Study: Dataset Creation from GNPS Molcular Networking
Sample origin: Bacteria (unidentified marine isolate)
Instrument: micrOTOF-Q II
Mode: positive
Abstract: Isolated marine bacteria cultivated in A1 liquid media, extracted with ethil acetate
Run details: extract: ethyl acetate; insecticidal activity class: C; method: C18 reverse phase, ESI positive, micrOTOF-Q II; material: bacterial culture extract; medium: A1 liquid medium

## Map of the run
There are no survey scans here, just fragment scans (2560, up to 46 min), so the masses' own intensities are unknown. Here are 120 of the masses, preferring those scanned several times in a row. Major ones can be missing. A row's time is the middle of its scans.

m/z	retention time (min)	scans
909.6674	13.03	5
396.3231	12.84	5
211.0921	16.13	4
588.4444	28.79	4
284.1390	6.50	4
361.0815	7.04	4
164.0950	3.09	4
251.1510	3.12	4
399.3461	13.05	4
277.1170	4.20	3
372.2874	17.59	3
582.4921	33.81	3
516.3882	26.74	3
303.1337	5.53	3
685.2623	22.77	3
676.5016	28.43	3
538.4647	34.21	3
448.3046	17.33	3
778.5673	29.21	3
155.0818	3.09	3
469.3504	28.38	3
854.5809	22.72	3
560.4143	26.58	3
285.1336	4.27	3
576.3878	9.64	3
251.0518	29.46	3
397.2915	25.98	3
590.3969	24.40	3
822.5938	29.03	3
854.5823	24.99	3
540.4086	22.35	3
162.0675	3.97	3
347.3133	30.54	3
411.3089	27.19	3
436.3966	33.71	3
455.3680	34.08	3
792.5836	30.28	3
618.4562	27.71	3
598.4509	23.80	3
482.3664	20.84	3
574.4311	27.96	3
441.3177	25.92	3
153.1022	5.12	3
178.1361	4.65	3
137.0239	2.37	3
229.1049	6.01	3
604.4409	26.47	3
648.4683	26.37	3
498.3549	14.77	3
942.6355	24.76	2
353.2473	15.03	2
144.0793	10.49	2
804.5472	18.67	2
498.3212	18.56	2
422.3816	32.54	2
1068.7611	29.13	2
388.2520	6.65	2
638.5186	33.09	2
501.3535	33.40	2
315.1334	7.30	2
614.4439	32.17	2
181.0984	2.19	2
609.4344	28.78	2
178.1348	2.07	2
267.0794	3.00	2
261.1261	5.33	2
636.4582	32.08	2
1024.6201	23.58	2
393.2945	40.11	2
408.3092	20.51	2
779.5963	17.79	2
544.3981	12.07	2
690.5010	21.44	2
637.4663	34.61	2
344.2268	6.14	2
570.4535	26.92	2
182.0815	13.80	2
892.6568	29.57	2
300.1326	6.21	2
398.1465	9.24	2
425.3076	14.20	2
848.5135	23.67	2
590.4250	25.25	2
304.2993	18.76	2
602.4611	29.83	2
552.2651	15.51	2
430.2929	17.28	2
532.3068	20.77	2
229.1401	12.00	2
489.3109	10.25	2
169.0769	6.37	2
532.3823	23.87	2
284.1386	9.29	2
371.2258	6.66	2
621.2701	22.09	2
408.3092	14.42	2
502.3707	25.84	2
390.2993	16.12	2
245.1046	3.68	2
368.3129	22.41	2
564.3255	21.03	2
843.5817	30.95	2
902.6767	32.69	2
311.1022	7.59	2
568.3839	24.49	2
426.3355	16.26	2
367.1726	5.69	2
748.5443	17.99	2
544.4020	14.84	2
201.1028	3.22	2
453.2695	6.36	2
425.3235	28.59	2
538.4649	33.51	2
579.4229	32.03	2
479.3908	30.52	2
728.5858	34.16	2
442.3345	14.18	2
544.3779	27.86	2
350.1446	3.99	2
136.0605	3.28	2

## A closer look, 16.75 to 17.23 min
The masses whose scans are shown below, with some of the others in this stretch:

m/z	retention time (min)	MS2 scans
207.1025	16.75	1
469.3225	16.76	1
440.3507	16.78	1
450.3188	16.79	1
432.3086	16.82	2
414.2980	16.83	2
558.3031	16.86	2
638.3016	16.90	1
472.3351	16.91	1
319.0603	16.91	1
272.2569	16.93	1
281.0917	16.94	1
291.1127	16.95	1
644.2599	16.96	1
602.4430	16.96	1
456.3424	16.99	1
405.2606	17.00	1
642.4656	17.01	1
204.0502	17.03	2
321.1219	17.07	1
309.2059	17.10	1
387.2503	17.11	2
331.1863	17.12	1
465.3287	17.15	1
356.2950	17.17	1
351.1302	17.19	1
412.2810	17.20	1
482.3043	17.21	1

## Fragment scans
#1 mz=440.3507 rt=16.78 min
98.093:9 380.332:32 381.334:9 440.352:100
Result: Ion C29H46NO2+, likely [M+H]+ of C29H45NO2; structure open.
Ranked candidates for C29H45NO2 [M+H]+: CC(=O)OC1CCC2(C)C(=CCC3C2CCC2(C)C3CC3C2C(C)C2CCC(C)CN23)C1: 10% | CC(=O)OC1CC2C3CC=C4CC=CCC4(C)C3CCC2(C)C1C(C)C1CCC(C)CN1 (in silico): 3% | none of these: 87%
Peaks: 380.332 C27H42N+ (loss of C2H4O2) | 440.352 C29H46NO2+ precursor

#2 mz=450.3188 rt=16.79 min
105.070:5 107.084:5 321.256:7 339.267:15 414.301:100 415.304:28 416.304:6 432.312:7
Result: [M+H]+ of C26H43NO5: Glycoursodeoxycholic acid, CC(CCC(=O)NCC(=O)O)C1CCC2C3C(O)CC4CC(O)CCC4(C)C3CCC12C, or an isomer much like it. Likely class: Steroids and steroid derivatives.
Peaks: 105.070 C8H9+ | 107.084 C8H11+ | 321.256 C24H33+ | 339.267 C24H35O+ | 414.301 C26H40NO3+ (loss of 2 H2O) | 432.312 C26H42NO4+ (loss of H2O)

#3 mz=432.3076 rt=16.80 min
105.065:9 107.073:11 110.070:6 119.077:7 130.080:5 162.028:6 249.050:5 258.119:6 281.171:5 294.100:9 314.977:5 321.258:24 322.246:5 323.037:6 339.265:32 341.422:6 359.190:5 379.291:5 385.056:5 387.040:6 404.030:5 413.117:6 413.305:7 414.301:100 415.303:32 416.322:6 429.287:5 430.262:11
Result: Appears at about the same time as scan 2, and the two masses fit one molecule, C26H43NO5, as [M+H]+ there and [M+H-H2O]+ here. The ion is then C26H42NO4+.
Peaks: 281.171 C16H25O4+ | 321.258 C24H33+ | 339.265 C24H35O+ (loss of C2H7NO3) | 414.301 C26H40NO3+ (loss of H2O)

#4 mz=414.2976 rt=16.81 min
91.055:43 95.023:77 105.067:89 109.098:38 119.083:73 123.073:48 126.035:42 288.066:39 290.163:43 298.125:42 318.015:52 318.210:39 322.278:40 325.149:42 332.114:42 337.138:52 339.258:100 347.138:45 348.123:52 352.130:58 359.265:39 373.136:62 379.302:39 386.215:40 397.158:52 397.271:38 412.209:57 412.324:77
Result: Best ion formula, uncertain: C26H40NO3+. This scan alone may not settle the call. Much of the strong signal is not assigned to this ion.

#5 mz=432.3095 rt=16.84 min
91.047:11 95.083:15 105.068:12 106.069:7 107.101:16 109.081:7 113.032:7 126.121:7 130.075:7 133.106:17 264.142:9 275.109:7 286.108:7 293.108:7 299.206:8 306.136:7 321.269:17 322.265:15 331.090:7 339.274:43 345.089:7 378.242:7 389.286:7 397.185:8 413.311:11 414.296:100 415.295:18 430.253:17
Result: Appears at about the same time as scan 2, and the two masses fit one molecule, C26H43NO5, as [M+H]+ there and [M+H-H2O]+ here. So this ion is probably C26H42NO4+.
Peaks: 105.068 C8H9+ | 414.296 C26H40NO3+ (loss of H2O)

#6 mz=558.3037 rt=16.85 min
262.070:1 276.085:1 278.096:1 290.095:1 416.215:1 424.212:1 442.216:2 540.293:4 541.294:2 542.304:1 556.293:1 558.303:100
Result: Mass differences fit H2O to 540.293. Formula candidates: C26H44N3O10+ 0.35.

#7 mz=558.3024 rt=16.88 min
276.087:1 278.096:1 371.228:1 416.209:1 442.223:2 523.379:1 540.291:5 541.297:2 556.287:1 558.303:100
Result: Mass differences fit H2O to 540.291. Formula candidates: C31H44NO8+ 0.49; C24H49NO11P+ 0.35; C26H44N3O10+ 0.13.

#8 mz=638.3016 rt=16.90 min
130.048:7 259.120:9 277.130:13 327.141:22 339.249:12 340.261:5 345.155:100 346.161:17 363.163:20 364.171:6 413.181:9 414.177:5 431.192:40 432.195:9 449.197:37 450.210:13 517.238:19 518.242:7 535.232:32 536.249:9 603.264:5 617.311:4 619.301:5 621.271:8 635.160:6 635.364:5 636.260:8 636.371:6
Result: Likely CC(O)CC(=O)OC(C)CC(=O)OC(C)CC(=O)OC(C)CC(=O)OC(C)CC(=O)OC(C)CC(=O)OC(C)CC(=O)O (C28H44O15, [M+NH4]+).
Ranked candidates for C28H44O15 [M+NH4]+: CC(O)CC(=O)OC(C)CC(=O)OC(C)CC(=O)OC(C)CC(=O)OC(C)CC(=O)OC(C)CC(=O)OC(C)CC(=O)O: 70% | none of these: 30%
Peaks: 327.141 C16H23O7+ | 339.249 C20H35O4+ | 340.261 C23H34NO+ | 345.155 C16H25O8+ | 363.163 C16H27O9+ | 413.181 C20H29O9+ | 414.177 C19H28NO9+ | 431.192 C20H31O10+ | 449.197 C20H33O11+ | 535.232 C24H39O13+ | 603.264 C28H43O14+ (loss of H2O + NH3) | 621.271 C28H45O15+ (loss of NH3)

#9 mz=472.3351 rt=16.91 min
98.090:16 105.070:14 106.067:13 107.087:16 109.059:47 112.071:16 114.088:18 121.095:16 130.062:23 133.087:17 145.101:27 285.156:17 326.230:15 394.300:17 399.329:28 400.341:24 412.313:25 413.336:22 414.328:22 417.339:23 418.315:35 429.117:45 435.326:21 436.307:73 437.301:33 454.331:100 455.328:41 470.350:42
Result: Mass differences fit C2H4O2 to 412.313. By mass alone: 121.095 C4H13N2O2+, 107.087 C8H11+.

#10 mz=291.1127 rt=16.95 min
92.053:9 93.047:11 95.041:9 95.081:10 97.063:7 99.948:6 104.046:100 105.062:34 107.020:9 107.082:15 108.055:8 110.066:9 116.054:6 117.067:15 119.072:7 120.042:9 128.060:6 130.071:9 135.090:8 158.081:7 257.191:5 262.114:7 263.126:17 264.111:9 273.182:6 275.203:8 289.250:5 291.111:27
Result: Best ion formula, uncertain: C15H19N2O2S+. The call may need more than this one scan.

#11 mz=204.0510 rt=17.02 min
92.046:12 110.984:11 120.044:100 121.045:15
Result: Formula candidates: C7H10NO6+ 0.49.

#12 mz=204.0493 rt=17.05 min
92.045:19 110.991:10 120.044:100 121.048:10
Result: Formula candidates: C8H11FNO2S+ 0.64; C7H10NO6+ 0.31. Top candidate: [M+H]+ of C8H10FNO2S.

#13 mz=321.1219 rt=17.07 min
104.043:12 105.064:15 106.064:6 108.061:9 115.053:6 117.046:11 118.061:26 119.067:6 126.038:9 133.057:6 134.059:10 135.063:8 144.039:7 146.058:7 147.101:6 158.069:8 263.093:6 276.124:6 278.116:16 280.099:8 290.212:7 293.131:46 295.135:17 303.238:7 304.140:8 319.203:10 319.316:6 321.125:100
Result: Mass differences fit HNCO to 278.116. By mass alone: 105.064 C3H9N2O2+.

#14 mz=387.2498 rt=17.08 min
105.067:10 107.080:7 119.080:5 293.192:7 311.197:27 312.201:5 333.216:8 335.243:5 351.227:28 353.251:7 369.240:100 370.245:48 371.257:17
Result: Best ion formula, uncertain: C24H35O4+. The call may need more than this one scan.
Ranked candidates: 12alpha-hydroxy-3-oxochola-4,6-dien-24-oate, CC(CCC(=O)O)C1CCC2C3C=CC4=CC(=O)CCC4(C)C3CC(O)C12C as [M+H]+: 11% | 3alpha,12alpha-Dihydroxy-6-oxo-5beta-chol-7-en-24-oic Acid, CC(CCC(=O)O)C1CCC2C3=CC(=O)C4CC(O)CCC4(C)C3CC(O)C21C as [M+H-H2O]+: 3% | none of these: 86%
Peaks: 311.197 C21H27O2+ (loss of C3H8O2) | 333.216 C24H29O+ (loss of 3 H2O) | 351.227 C24H31O2+ (loss of 2 H2O) | 369.240 C24H33O3+ (loss of H2O)

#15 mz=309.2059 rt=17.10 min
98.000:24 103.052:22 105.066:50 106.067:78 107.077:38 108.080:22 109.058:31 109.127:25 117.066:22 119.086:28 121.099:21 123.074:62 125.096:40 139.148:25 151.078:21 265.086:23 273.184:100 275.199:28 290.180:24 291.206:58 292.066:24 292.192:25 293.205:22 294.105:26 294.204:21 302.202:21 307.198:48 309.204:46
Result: Mass differences fit 2 H2O to 273.184. By mass alone: 139.148 C10H19+.

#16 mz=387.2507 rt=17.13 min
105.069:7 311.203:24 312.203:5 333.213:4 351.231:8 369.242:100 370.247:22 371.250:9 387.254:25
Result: Best ion formula, uncertain: C24H35O4+. The call may need more than this one scan.
Ranked candidates: 12alpha-hydroxy-3-oxochola-4,6-dien-24-oate, CC(CCC(=O)O)C1CCC2C3C=CC4=CC(=O)CCC4(C)C3CC(O)C12C as [M+H]+: 11% | 3alpha,12alpha-Dihydroxy-6-oxo-5beta-chol-7-en-24-oic Acid, CC(CCC(=O)O)C1CCC2C3=CC(=O)C4CC(O)CCC4(C)C3CC(O)C21C as [M+H-H2O]+: 3% | none of these: 86%
Peaks: 105.069 C8H9+ | 311.203 C21H27O2+ (loss of C3H8O2) | 351.231 C24H31O2+ (loss of 2 H2O) | 369.242 C24H33O3+ (loss of H2O) | 387.254 C24H35O4+ precursor

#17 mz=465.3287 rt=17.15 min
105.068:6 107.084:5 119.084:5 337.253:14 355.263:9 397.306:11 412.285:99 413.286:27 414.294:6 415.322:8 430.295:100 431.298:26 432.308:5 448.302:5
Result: Ion C26H45N2O5+, likely [M+NH4]+ of C26H41NO5; structure open. Likely class: Steroids and steroid derivatives.
Peaks: 105.068 C8H9+ | 107.084 C8H11+ | 119.084 C9H11+ | 337.253 C24H33O+ | 355.263 C24H35O2+ | 397.306 C22H41N2O4+ (loss of C4H4O) | 412.285 C26H38NO3+ (loss of 2 H2O + NH3) | 430.295 C26H40NO4+ (loss of H2O + NH3) | 448.302 C26H42NO5+ (loss of NH3)

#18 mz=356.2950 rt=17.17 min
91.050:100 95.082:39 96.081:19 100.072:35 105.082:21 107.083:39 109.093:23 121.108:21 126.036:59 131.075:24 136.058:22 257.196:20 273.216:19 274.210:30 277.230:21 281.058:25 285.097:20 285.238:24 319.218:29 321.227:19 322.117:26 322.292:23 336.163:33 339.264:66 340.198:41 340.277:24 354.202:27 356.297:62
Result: Best ion formula, uncertain: C24H38NO+. This scan alone may not settle the call. Much of the strong signal is not assigned to this ion.

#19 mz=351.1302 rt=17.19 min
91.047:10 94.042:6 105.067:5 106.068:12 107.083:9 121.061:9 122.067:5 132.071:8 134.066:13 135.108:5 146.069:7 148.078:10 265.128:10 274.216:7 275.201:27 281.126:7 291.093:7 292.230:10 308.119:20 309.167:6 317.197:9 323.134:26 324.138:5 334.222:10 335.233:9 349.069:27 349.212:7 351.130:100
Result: Mass differences fit CO to 323.134, C3H2O3 to 265.128.

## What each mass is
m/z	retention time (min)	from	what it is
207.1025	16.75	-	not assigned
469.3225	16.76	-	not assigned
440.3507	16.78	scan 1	probably C29H45NO2 [M+H]+
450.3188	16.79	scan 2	Glycoursodeoxycholic acid or an isomer, C26H43NO5 [M+H]+
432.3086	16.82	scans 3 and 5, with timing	probably [M+H-H2O]+ of the molecule that gives 450.3188 (Glycoursodeoxycholic acid or an isomer)
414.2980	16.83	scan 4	tentatively C26H40NO3+ (the spectrum may be mixed)
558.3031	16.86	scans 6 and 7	not assigned
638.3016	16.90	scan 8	likely CC(O)CC(=O)OC(C)CC(=O)OC(C)CC(=O)OC(C)CC(=O)OC(C)CC(=O)OC(C)CC(=O)OC(C)CC(=O)O, C28H44O15 [M+NH4]+, usually a lab contaminant
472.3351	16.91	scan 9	not assigned
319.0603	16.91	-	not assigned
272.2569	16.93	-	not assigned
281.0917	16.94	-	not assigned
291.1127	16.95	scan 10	tentatively C15H19N2O2S+
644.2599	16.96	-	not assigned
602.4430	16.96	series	likely a PEG-type polymer or detergent, in a series with steps of C2H4O
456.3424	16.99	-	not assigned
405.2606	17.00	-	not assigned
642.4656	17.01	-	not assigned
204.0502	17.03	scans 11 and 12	not assigned
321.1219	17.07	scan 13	not assigned
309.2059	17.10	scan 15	not assigned
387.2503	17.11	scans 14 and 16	tentatively C24H35O4+
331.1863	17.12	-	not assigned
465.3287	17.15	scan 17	probably C26H41NO5 [M+NH4]+
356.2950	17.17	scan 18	tentatively C24H38NO+ (the spectrum may be mixed)
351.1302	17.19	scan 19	not assigned
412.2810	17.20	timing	probably [M+H-2H2O]+ of the molecule that gives 465.3287 (C26H41NO5)
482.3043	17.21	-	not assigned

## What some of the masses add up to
- At 16.79 min, 2 masses probably come from one molecule, Glycoursodeoxycholic acid or an isomer (C26H43NO5): 450.3188 [M+H]+ and 432.3086 [M+H-H2O]+.
- At 17.15 min, 2 masses probably come from one molecule, C26H41NO5: 465.3287 [M+NH4]+ and 412.2810 [M+H-2H2O]+.